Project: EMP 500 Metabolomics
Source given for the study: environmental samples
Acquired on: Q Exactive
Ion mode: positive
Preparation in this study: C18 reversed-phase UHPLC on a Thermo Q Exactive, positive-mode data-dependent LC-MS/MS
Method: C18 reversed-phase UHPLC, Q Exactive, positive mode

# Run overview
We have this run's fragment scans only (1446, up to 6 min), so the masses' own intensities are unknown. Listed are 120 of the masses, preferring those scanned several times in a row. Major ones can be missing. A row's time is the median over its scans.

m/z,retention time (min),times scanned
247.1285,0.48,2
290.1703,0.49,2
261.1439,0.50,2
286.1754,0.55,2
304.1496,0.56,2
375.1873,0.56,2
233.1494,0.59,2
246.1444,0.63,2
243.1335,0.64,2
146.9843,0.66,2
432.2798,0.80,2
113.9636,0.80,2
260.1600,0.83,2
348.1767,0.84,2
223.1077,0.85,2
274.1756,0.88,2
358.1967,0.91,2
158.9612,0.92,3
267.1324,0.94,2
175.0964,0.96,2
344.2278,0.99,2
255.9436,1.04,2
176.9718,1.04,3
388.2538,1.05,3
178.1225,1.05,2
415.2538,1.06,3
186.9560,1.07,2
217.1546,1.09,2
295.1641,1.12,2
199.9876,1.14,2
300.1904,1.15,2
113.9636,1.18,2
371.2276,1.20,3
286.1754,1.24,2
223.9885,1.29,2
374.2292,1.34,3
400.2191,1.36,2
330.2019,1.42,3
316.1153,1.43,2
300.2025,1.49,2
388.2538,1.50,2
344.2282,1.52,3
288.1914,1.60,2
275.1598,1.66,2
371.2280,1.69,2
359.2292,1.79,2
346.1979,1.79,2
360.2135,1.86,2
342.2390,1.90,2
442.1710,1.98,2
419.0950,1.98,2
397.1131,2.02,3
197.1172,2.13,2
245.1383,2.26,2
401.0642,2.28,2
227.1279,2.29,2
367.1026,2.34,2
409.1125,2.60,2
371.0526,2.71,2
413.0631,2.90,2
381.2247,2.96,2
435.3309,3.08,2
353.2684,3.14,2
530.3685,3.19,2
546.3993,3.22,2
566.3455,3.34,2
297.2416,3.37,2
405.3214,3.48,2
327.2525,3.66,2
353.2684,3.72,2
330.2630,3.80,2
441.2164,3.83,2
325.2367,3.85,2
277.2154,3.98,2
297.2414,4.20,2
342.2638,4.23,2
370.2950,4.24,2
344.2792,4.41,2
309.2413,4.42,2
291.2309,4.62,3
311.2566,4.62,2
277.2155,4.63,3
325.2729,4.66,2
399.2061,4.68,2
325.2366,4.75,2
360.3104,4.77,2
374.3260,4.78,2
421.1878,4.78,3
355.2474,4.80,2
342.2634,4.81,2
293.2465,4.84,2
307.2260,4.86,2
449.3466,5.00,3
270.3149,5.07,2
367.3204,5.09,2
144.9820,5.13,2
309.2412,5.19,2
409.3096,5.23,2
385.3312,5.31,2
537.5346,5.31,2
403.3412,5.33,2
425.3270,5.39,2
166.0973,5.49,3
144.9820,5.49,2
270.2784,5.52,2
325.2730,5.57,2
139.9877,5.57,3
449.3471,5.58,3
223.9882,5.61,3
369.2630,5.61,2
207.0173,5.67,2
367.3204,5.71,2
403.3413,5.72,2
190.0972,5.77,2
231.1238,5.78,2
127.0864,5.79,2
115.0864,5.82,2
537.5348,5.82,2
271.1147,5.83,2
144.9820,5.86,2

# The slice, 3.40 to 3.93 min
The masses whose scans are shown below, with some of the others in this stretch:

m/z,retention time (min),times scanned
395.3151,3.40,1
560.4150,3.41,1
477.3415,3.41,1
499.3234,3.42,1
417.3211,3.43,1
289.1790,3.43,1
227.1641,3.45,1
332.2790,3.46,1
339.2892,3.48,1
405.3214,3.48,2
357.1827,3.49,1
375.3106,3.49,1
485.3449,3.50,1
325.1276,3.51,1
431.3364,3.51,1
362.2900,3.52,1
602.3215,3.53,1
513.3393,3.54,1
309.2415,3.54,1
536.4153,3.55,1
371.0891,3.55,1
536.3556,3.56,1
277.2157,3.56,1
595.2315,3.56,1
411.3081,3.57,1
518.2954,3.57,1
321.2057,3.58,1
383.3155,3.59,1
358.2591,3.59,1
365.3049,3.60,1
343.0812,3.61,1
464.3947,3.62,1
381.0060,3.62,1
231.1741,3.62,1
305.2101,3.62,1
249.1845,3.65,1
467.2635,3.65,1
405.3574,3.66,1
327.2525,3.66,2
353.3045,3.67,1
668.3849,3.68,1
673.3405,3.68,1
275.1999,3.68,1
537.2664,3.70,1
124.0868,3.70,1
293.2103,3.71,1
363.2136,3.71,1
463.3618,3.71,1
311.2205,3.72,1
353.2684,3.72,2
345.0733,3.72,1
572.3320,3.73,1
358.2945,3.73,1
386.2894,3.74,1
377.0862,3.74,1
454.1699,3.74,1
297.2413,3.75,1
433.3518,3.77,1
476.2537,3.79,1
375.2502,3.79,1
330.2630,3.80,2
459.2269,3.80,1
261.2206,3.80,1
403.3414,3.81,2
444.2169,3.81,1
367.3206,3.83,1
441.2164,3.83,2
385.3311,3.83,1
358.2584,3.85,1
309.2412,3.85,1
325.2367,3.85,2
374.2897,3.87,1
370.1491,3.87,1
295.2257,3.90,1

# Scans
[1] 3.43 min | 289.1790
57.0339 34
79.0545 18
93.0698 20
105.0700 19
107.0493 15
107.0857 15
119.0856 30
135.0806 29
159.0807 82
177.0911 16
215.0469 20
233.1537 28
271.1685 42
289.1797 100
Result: Composition C18H25O3+; not identified further. Possibly formed in the source. Estimated probability 1.00.
Peak formulas, by exact mass:
57.0339 C3H5O+
79.0545 C6H7+
93.0698 C7H9+
105.0700 C8H9+
107.0493 C7H7O+
107.0857 C8H11+
119.0856 C9H11+
135.0806 C9H11O+
159.0807 C11H11O+
177.0911 C11H13O2+
233.1537 C15H21O2+
271.1685 C18H23O2+
289.1797 precursor

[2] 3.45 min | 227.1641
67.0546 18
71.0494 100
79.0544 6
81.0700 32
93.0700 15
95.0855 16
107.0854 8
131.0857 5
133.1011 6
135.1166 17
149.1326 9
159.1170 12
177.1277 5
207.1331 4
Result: Composition C13H23O3+; not identified further. Estimated probability 1.00.
Peak formulas, by exact mass:
67.0546 C5H7+
71.0494 C4H7O+
79.0544 C6H7+
81.0700 C6H9+
93.0700 C7H9+
95.0855 C7H11+
107.0854 C8H11+
131.0857 C10H11+
133.1011 C10H13+
135.1166 C10H15+
149.1326 C11H17+
159.1170 C12H15+
177.1277 C12H17O+

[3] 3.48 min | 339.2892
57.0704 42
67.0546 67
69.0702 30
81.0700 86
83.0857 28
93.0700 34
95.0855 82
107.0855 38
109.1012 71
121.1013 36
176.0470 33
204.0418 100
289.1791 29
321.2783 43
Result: Composition C21H39O3+; not identified further. Estimated probability 0.99.
Peak formulas, by exact mass:
57.0704 C4H9+
67.0546 C5H7+
69.0702 C5H9+
81.0700 C6H9+
83.0857 C6H11+
93.0700 C7H9+
95.0855 C7H11+
107.0855 C8H11+
109.1012 C8H13+
121.1013 C9H13+
321.2783 C21H37O2+

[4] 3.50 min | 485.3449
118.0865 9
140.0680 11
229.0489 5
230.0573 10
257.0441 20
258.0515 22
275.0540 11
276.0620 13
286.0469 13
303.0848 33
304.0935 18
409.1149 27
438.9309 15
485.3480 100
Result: Small ions: 118.0865 C5H12NO2+.

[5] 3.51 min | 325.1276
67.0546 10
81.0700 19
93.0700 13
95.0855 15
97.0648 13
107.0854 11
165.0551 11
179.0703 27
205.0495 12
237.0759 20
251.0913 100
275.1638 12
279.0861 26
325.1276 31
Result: Ion C16H21O7+, likely [M+H]+ of C16H20O7; structure open. Estimated probability 0.71.
Peak formulas, by exact mass:
67.0546 C5H7+
81.0700 C6H9+
93.0700 C7H9+
95.0855 C7H11+
97.0648 C6H9O+
107.0854 C8H11+
165.0551 C9H9O3+
179.0703 C10H11O3+
205.0495 C11H9O4+
237.0759 C12H13O5+
251.0913 C13H15O5+
279.0861 C14H15O6+
325.1276 precursor
Candidates for C16H20O7 [M+H]+, with the chance of each:
ethyl 2-[4-acetyl-3-(2-ethoxy-2-oxoethoxy)phenoxy]acetate, CCOC(=O)COc1ccc(C(C)=O)c(OCC(=O)OCC)c1, p=0.14
ethyl 2-[3-acetyl-4-(2-ethoxy-2-oxoethoxy)phenoxy]acetate, CCOC(=O)COc1ccc(OCC(=O)OCC)c(C(C)=O)c1, p=0.10
CCOC(=O)C1=C(C(=O)OC)C(C(=O)OC)OC2=C1CCCC2, p=0.10
something else, p=0.66

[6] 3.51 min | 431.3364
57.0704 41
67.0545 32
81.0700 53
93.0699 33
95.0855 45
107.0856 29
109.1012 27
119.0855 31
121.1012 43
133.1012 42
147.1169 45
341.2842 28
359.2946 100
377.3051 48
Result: Ion C24H47O6+, likely [M+H]+ of C24H46O6; structure open. Estimated probability 0.98.
Peak formulas, by exact mass:
57.0704 C4H9+
67.0545 C5H7+
81.0700 C6H9+
93.0699 C7H9+
95.0855 C7H11+
107.0856 C8H11+
109.1012 C8H13+
119.0855 C9H11+
121.1012 C9H13+
133.1012 C10H13+
147.1169 C11H15+
341.2842 C24H37O+
359.2946 C24H39O2+
377.3051 C24H41O3+

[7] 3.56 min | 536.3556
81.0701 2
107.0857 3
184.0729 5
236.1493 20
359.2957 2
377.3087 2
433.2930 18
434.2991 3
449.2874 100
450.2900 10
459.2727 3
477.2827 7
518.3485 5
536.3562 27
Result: Formula only (level 4): C30H49NO7, [M+H]+.
Peak formulas, by exact mass:
236.1493 C10H22NO5+
433.2930 C26H41O5+
449.2874 C26H41O6+
477.2827 C27H41O7+
518.3485 C30H48NO6+
536.3562 precursor

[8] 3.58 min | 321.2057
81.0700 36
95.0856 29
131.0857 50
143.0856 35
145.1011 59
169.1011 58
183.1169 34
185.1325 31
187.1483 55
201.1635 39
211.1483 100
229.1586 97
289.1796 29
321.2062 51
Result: Ion C19H29O4+, likely [M+H]+ of C19H28O4; structure open. Estimated probability 0.78.
Peak formulas, by exact mass:
81.0700 C6H9+
95.0856 C7H11+
131.0857 C10H11+
143.0856 C11H11+
145.1011 C11H13+
169.1011 C13H13+
185.1325 C14H17+
187.1483 C14H19+
201.1635 C15H21+
211.1483 C16H19+
229.1586 C16H21O+
289.1796 C18H25O3+
321.2062 precursor

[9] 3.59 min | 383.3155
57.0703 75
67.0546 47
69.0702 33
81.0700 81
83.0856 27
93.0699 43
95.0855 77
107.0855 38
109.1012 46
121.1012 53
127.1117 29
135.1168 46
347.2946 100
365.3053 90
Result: Ion C23H43O4+, likely [M+H]+ of C23H42O4; structure open. Estimated probability 0.87.
Peak formulas, by exact mass:
57.0703 C4H9+
67.0546 C5H7+
69.0702 C5H9+
81.0700 C6H9+
83.0856 C6H11+
93.0699 C7H9+
95.0855 C7H11+
107.0855 C8H11+
109.1012 C8H13+
121.1012 C9H13+
127.1117 C8H15O+
135.1168 C10H15+
347.2946 C23H39O2+
365.3053 C23H41O3+

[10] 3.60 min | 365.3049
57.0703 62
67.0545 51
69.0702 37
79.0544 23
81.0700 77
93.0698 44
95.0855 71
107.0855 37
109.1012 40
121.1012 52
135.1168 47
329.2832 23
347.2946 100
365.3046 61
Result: Comes out with scan 9, and together they fit one molecule, C23H42O4, as [M+H]+ there and [M+H-H2O]+ here. That would make the ion C23H41O3+.
Peak formulas, by exact mass:
57.0703 C4H9+
67.0545 C5H7+
69.0702 C5H9+
79.0544 C6H7+
81.0700 C6H9+
93.0698 C7H9+
95.0855 C7H11+
107.0855 C8H11+
109.1012 C8H13+
121.1012 C9H13+
135.1168 C10H15+
329.2832 C23H37O+
347.2946 C23H39O2+
365.3046 precursor

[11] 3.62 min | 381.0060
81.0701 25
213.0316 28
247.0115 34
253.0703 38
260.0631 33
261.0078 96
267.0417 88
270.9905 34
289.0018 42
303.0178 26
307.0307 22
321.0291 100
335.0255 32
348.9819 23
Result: Neutral losses: CH4O to 348.9819. Small ions: 81.0701 C6H9+.

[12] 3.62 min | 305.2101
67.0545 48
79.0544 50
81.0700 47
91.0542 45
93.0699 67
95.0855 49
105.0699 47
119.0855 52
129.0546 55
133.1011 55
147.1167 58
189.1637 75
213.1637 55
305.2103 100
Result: Composition C19H29O3+; not identified further. Estimated probability 0.99.
Peak formulas, by exact mass:
67.0545 C5H7+
79.0544 C6H7+
81.0700 C6H9+
91.0542 C7H7+
93.0699 C7H9+
95.0855 C7H11+
105.0699 C8H9+
119.0855 C9H11+
129.0546 C6H9O3+
133.1011 C10H13+
147.1167 C11H15+
189.1637 C14H21+
213.1637 C16H21+
305.2103 precursor

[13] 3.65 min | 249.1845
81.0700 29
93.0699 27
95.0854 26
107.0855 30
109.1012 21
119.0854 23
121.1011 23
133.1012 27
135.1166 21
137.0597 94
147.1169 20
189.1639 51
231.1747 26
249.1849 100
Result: Composition C16H25O2+; not identified further. Estimated probability 1.00.
Peak formulas, by exact mass:
81.0700 C6H9+
93.0699 C7H9+
95.0854 C7H11+
107.0855 C8H11+
109.1012 C8H13+
119.0854 C9H11+
121.1011 C9H13+
133.1012 C10H13+
135.1166 C10H15+
137.0597 C8H9O2+
147.1169 C11H15+
189.1639 C14H21+
231.1747 C16H23O+
249.1849 precursor

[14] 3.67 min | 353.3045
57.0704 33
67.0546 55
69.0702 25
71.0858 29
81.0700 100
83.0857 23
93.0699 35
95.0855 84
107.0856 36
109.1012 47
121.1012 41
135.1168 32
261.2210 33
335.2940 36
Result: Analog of FA 18:2;O; mass difference +56.0626, +C4H8. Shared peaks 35, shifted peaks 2. So [M+H]+ of C22H40O3. Probably C4H8 more (longer chain); the site is not known. Treat the relationship as a lead only.
Peak formulas, by exact mass:
57.0704 C4H9+
67.0546 C5H7+
69.0702 C5H9+
71.0858 C5H11+
81.0700 C6H9+
83.0857 C6H11+
93.0699 C7H9+
95.0855 C7H11+
107.0856 C8H11+
109.1012 C8H13+
121.1012 C9H13+
135.1168 C10H15+
335.2940 C22H39O2+

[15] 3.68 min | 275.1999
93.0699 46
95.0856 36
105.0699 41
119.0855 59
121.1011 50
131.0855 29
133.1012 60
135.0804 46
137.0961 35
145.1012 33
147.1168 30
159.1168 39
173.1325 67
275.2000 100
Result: Composition C18H27O2+; not identified further. Possibly formed in the source. Estimated probability 1.00.
Peak formulas, by exact mass:
93.0699 C7H9+
95.0856 C7H11+
105.0699 C8H9+
119.0855 C9H11+
121.1011 C9H13+
131.0855 C10H11+
133.1012 C10H13+
135.0804 C9H11O+
137.0961 C9H13O+
145.1012 C11H13+
147.1168 C11H15+
159.1168 C12H15+
173.1325 C13H17+
275.2000 precursor

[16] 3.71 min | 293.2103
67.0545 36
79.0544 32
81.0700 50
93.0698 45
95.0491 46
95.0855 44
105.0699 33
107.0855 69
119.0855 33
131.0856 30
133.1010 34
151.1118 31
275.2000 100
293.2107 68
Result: Composition C18H29O3+; not identified further. Estimated probability 1.00.
Peak formulas, by exact mass:
67.0545 C5H7+
79.0544 C6H7+
81.0700 C6H9+
93.0698 C7H9+
95.0491 C6H7O+
95.0855 C7H11+
105.0699 C8H9+
107.0855 C8H11+
119.0855 C9H11+
131.0856 C10H11+
133.1010 C10H13+
151.1118 C10H15O+
275.2000 C18H27O2+
293.2107 precursor

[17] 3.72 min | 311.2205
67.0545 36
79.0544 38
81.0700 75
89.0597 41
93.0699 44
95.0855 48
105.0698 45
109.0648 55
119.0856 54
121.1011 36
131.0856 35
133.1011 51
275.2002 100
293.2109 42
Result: Composition C18H31O4+; not identified further. Estimated probability 1.00.
Peak formulas, by exact mass:
67.0545 C5H7+
79.0544 C6H7+
81.0700 C6H9+
93.0699 C7H9+
95.0855 C7H11+
105.0698 C8H9+
109.0648 C7H9O+
119.0856 C9H11+
121.1011 C9H13+
131.0856 C10H11+
133.1011 C10H13+
275.2002 C18H27O2+
293.2109 C18H29O3+

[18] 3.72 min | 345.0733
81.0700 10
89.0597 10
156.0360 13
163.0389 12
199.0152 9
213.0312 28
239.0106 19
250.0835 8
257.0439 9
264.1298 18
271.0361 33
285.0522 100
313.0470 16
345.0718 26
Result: Neutral losses: CH4O to 313.0470, C2H4O2 to 285.0522, C5H8O4 to 213.0312. Small ions: 89.0597 C4H9O2+, 81.0700 C6H9+.

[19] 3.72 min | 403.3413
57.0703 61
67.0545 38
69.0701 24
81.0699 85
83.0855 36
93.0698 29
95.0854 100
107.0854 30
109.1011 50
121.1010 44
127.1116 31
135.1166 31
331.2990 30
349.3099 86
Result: Ion C23H47O5+, likely [M+H]+ of C23H46O5; structure open. Estimated probability 0.78.
Peak formulas, by exact mass:
57.0703 C4H9+
67.0545 C5H7+
69.0701 C5H9+
81.0699 C6H9+
83.0855 C6H11+
93.0698 C7H9+
95.0854 C7H11+
107.0854 C8H11+
109.1011 C8H13+
121.1010 C9H13+
127.1116 C8H15O+
135.1166 C10H15+
331.2990 C23H39O+
349.3099 C23H41O2+

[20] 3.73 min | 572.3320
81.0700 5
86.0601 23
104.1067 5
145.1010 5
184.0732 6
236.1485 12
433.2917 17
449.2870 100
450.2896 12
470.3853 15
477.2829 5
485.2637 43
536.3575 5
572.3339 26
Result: Small ions: 145.1010 C11H13+, 104.1067 C5H14NO+, 86.0601 C4H8NO+.

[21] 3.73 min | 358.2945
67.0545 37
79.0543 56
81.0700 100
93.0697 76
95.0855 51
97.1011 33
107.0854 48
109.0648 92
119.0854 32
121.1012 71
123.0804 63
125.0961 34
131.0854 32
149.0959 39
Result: Composition C20H40NO4+; not identified further. Estimated probability 0.93.
Peak formulas, by exact mass:
67.0545 C5H7+
79.0543 C6H7+
81.0700 C6H9+
93.0697 C7H9+
95.0855 C7H11+
97.1011 C7H13+
107.0854 C8H11+
109.0648 C7H9O+
119.0854 C9H11+
121.1012 C9H13+
123.0804 C8H11O+
125.0961 C8H13O+
131.0854 C10H11+
149.0959 C10H13O+

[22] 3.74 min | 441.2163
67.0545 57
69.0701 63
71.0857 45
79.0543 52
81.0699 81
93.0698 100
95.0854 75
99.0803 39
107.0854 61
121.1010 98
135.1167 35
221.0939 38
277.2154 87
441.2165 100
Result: Small ions: 135.1167 C10H15+, 121.1010 C9H13+, 107.0854 C8H11+, 95.0854 C7H11+, 93.0698 C7H9+, 81.0699 C6H9+, 79.0543 C6H7+, 71.0857 C5H11+, 69.0701 C5H9+, 67.0545 C5H7+.

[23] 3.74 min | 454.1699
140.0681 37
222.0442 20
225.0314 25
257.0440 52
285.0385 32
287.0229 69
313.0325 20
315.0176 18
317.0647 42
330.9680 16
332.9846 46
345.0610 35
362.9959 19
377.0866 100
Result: No annotation.

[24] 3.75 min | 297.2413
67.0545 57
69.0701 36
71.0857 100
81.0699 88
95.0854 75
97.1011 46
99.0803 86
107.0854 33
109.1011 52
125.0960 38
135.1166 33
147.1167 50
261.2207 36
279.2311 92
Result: Composition C18H33O3+; not identified further. Estimated probability 1.00.
Peak formulas, by exact mass:
67.0545 C5H7+
69.0701 C5H9+
71.0857 C5H11+
81.0699 C6H9+
95.0854 C7H11+
97.1011 C7H13+
99.0803 C6H11O+
107.0854 C8H11+
109.1011 C8H13+
125.0960 C8H13O+
135.1166 C10H15+
147.1167 C11H15+
261.2207 C18H29O+
279.2311 C18H31O2+

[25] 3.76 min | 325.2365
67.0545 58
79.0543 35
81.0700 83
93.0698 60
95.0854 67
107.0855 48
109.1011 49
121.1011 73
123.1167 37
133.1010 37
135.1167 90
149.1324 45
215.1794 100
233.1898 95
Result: Composition C19H33O4+; not identified further. Estimated probability 1.00.
Peak formulas, by exact mass:
67.0545 C5H7+
79.0543 C6H7+
81.0700 C6H9+
93.0698 C7H9+
95.0854 C7H11+
107.0855 C8H11+
109.1011 C8H13+
121.1011 C9H13+
123.1167 C9H15+
133.1010 C10H13+
135.1167 C10H15+
149.1324 C11H17+
215.1794 C16H23+
233.1898 C16H25O+

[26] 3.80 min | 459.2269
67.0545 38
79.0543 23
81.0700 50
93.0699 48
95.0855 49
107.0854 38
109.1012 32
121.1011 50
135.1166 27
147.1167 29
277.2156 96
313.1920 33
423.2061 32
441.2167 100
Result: Ranked ion formulas (unconfirmed): C28H31N2O4+, score 0.85; C20H35N4O6S+, score 0.10. The first would be C28H30N2O4 as [M+H]+. If C28H31N2O4+: assigned ions: 441.2167 C28H29N2O3+, 423.2061 C28H27N2O2+, 313.1920 C19H25N2O2+, 147.1167 C11H15+, 135.1166 C10H15+, 121.1011 C9H13+, 109.1012 C8H13+, 107.0854 C8H11+, 95.0855 C7H11+, 93.0699 C7H9+, 81.0700 C6H9+, 79.0543 C6H7+, 67.0545 C5H7+. Neutral losses: H2O to 441.2167, 2 H2O to 423.2061.

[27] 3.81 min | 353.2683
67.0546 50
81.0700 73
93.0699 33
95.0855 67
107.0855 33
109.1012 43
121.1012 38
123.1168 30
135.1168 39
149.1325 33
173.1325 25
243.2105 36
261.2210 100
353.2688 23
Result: Composition C21H37O4+; not identified further. Estimated probability 1.00.
Peak formulas, by exact mass:
67.0546 C5H7+
81.0700 C6H9+
93.0699 C7H9+
95.0855 C7H11+
107.0855 C8H11+
109.1012 C8H13+
121.1012 C9H13+
123.1168 C9H15+
135.1168 C10H15+
149.1325 C11H17+
173.1325 C13H17+
243.2105 C18H27+
261.2210 C18H29O+
353.2688 precursor

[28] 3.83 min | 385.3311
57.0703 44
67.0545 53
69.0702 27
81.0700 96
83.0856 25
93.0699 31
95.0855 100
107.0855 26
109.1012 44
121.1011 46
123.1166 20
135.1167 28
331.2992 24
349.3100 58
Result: Comes out with scan 19, and together they fit one molecule, C23H46O5, as [M+H]+ there and [M+H-H2O]+ here. The ion is then C23H45O4+.
Peak formulas, by exact mass:
57.0703 C4H9+
67.0545 C5H7+
69.0702 C5H9+
81.0700 C6H9+
83.0856 C6H11+
93.0699 C7H9+
95.0855 C7H11+
107.0855 C8H11+
109.1012 C8H13+
121.1011 C9H13+
123.1166 C9H15+
135.1167 C10H15+

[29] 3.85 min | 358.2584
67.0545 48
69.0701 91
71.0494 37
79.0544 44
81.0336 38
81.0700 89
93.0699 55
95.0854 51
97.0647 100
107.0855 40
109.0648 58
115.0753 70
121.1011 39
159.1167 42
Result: Ion C19H36NO5+, likely [M+NH4]+ of C19H32O5; structure open. Estimated probability 0.97.
Peak formulas, by exact mass:
67.0545 C5H7+
69.0701 C5H9+
71.0494 C4H7O+
79.0544 C6H7+
81.0336 C5H5O+
81.0700 C6H9+
93.0699 C7H9+
95.0854 C7H11+
97.0647 C6H9O+
107.0855 C8H11+
109.0648 C7H9O+
115.0753 C6H11O2+
121.1011 C9H13+
159.1167 C12H15+

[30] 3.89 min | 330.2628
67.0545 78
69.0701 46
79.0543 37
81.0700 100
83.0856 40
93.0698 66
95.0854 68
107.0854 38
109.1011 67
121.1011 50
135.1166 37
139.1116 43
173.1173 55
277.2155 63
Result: Composition C18H36NO4+; not identified further. Estimated probability 1.00.
Peak formulas, by exact mass:
67.0545 C5H7+
69.0701 C5H9+
79.0543 C6H7+
81.0700 C6H9+
83.0856 C6H11+
93.0698 C7H9+
95.0854 C7H11+
107.0854 C8H11+
109.1011 C8H13+
121.1011 C9H13+
135.1166 C10H15+
139.1116 C9H15O+
173.1173 C9H17O3+
277.2155 C18H29O2+

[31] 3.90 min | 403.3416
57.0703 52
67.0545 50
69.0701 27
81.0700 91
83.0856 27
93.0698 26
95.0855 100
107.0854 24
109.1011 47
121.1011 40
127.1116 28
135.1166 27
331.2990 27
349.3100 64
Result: Ion C23H47O5+, likely [M+H]+ of C23H46O5; structure open. Estimated probability 0.96.
Peak formulas, by exact mass:
57.0703 C4H9+
67.0545 C5H7+
69.0701 C5H9+
81.0700 C6H9+
83.0856 C6H11+
93.0698 C7H9+
95.0855 C7H11+
107.0854 C8H11+
109.1011 C8H13+
121.1011 C9H13+
127.1116 C8H15O+
135.1166 C10H15+
331.2990 C23H39O+
349.3100 C23H41O2+

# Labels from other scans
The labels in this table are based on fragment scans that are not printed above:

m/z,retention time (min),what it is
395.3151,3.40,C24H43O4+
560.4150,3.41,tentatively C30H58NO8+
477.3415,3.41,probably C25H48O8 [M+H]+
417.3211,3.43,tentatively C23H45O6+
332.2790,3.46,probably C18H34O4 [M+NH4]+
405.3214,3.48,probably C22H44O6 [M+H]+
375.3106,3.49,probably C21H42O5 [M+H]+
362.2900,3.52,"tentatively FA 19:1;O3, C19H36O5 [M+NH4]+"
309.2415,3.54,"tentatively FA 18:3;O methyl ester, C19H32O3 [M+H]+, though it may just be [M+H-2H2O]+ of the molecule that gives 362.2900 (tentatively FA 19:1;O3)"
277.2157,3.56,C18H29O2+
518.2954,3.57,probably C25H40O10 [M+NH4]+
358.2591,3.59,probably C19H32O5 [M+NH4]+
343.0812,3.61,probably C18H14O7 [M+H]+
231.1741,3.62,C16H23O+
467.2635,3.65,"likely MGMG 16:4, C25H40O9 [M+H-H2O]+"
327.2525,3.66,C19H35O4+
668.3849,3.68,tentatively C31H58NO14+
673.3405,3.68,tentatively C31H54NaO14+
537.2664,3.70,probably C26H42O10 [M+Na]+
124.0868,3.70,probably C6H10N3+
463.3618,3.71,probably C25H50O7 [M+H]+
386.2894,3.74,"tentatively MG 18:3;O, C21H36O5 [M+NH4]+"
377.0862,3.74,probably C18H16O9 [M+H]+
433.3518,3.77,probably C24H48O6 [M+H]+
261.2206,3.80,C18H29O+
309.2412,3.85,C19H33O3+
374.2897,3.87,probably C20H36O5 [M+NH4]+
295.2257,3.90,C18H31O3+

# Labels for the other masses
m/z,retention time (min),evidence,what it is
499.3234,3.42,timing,probably [M+Na]+ of the molecule that gives 477.3415 (C25H48O8)
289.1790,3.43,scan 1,C18H25O3+
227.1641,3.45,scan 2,C13H23O3+
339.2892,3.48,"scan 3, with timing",probably [M+H-2H2O]+ of the molecule that gives 375.3106 (C21H42O5)
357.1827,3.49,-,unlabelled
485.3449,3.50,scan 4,unlabelled
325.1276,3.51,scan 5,probably C16H20O7 [M+H]+
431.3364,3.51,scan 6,probably C24H46O6 [M+H]+
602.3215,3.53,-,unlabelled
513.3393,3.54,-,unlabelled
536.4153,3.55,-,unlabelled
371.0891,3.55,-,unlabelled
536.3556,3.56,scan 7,probably C30H49NO7 [M+H]+
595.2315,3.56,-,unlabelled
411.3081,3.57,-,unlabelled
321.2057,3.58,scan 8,probably C19H28O4 [M+H]+
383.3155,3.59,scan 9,probably C23H42O4 [M+H]+
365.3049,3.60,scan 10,C23H41O3+
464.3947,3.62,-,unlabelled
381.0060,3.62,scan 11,unlabelled
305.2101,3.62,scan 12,C19H29O3+
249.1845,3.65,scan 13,C16H25O2+
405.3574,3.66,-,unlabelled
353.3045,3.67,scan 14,probably C22H40O3 [M+H]+
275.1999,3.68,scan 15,C18H27O2+
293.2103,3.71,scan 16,C18H29O3+
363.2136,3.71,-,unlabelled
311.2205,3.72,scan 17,C18H31O4+
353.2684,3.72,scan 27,C21H37O4+
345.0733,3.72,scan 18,unlabelled
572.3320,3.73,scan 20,unlabelled
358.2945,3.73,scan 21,C20H40NO4+
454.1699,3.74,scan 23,unlabelled
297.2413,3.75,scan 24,C18H33O3+
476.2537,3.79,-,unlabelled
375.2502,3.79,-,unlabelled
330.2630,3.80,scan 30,C18H36NO4+
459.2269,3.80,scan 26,unlabelled
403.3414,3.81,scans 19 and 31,probably C23H46O5 [M+H]+
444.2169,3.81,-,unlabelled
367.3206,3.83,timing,probably [M+H-2H2O]+ of the molecule that gives 403.3414 (C23H46O5)
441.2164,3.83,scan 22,unlabelled
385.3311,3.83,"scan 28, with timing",probably [M+H-H2O]+ of the molecule that gives 403.3414 (C23H46O5)
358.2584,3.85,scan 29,probably C19H32O5 [M+NH4]+
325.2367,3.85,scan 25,C19H33O4+
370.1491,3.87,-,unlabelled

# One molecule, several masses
- At 3.41 min, 2 masses probably come from one molecule, C25H48O8: 477.3415 [M+H]+ and 499.3234 [M+Na]+.
- At 3.49 min, 2 masses probably come from one molecule, C21H42O5: 375.3106 [M+H]+ and 339.2892 [M+H-2H2O]+.
- At 3.81 min, 3 masses probably come from one molecule, C23H46O5: 403.3414 [M+H]+, 385.3311 [M+H-H2O]+ and 367.3206 [M+H-2H2O]+.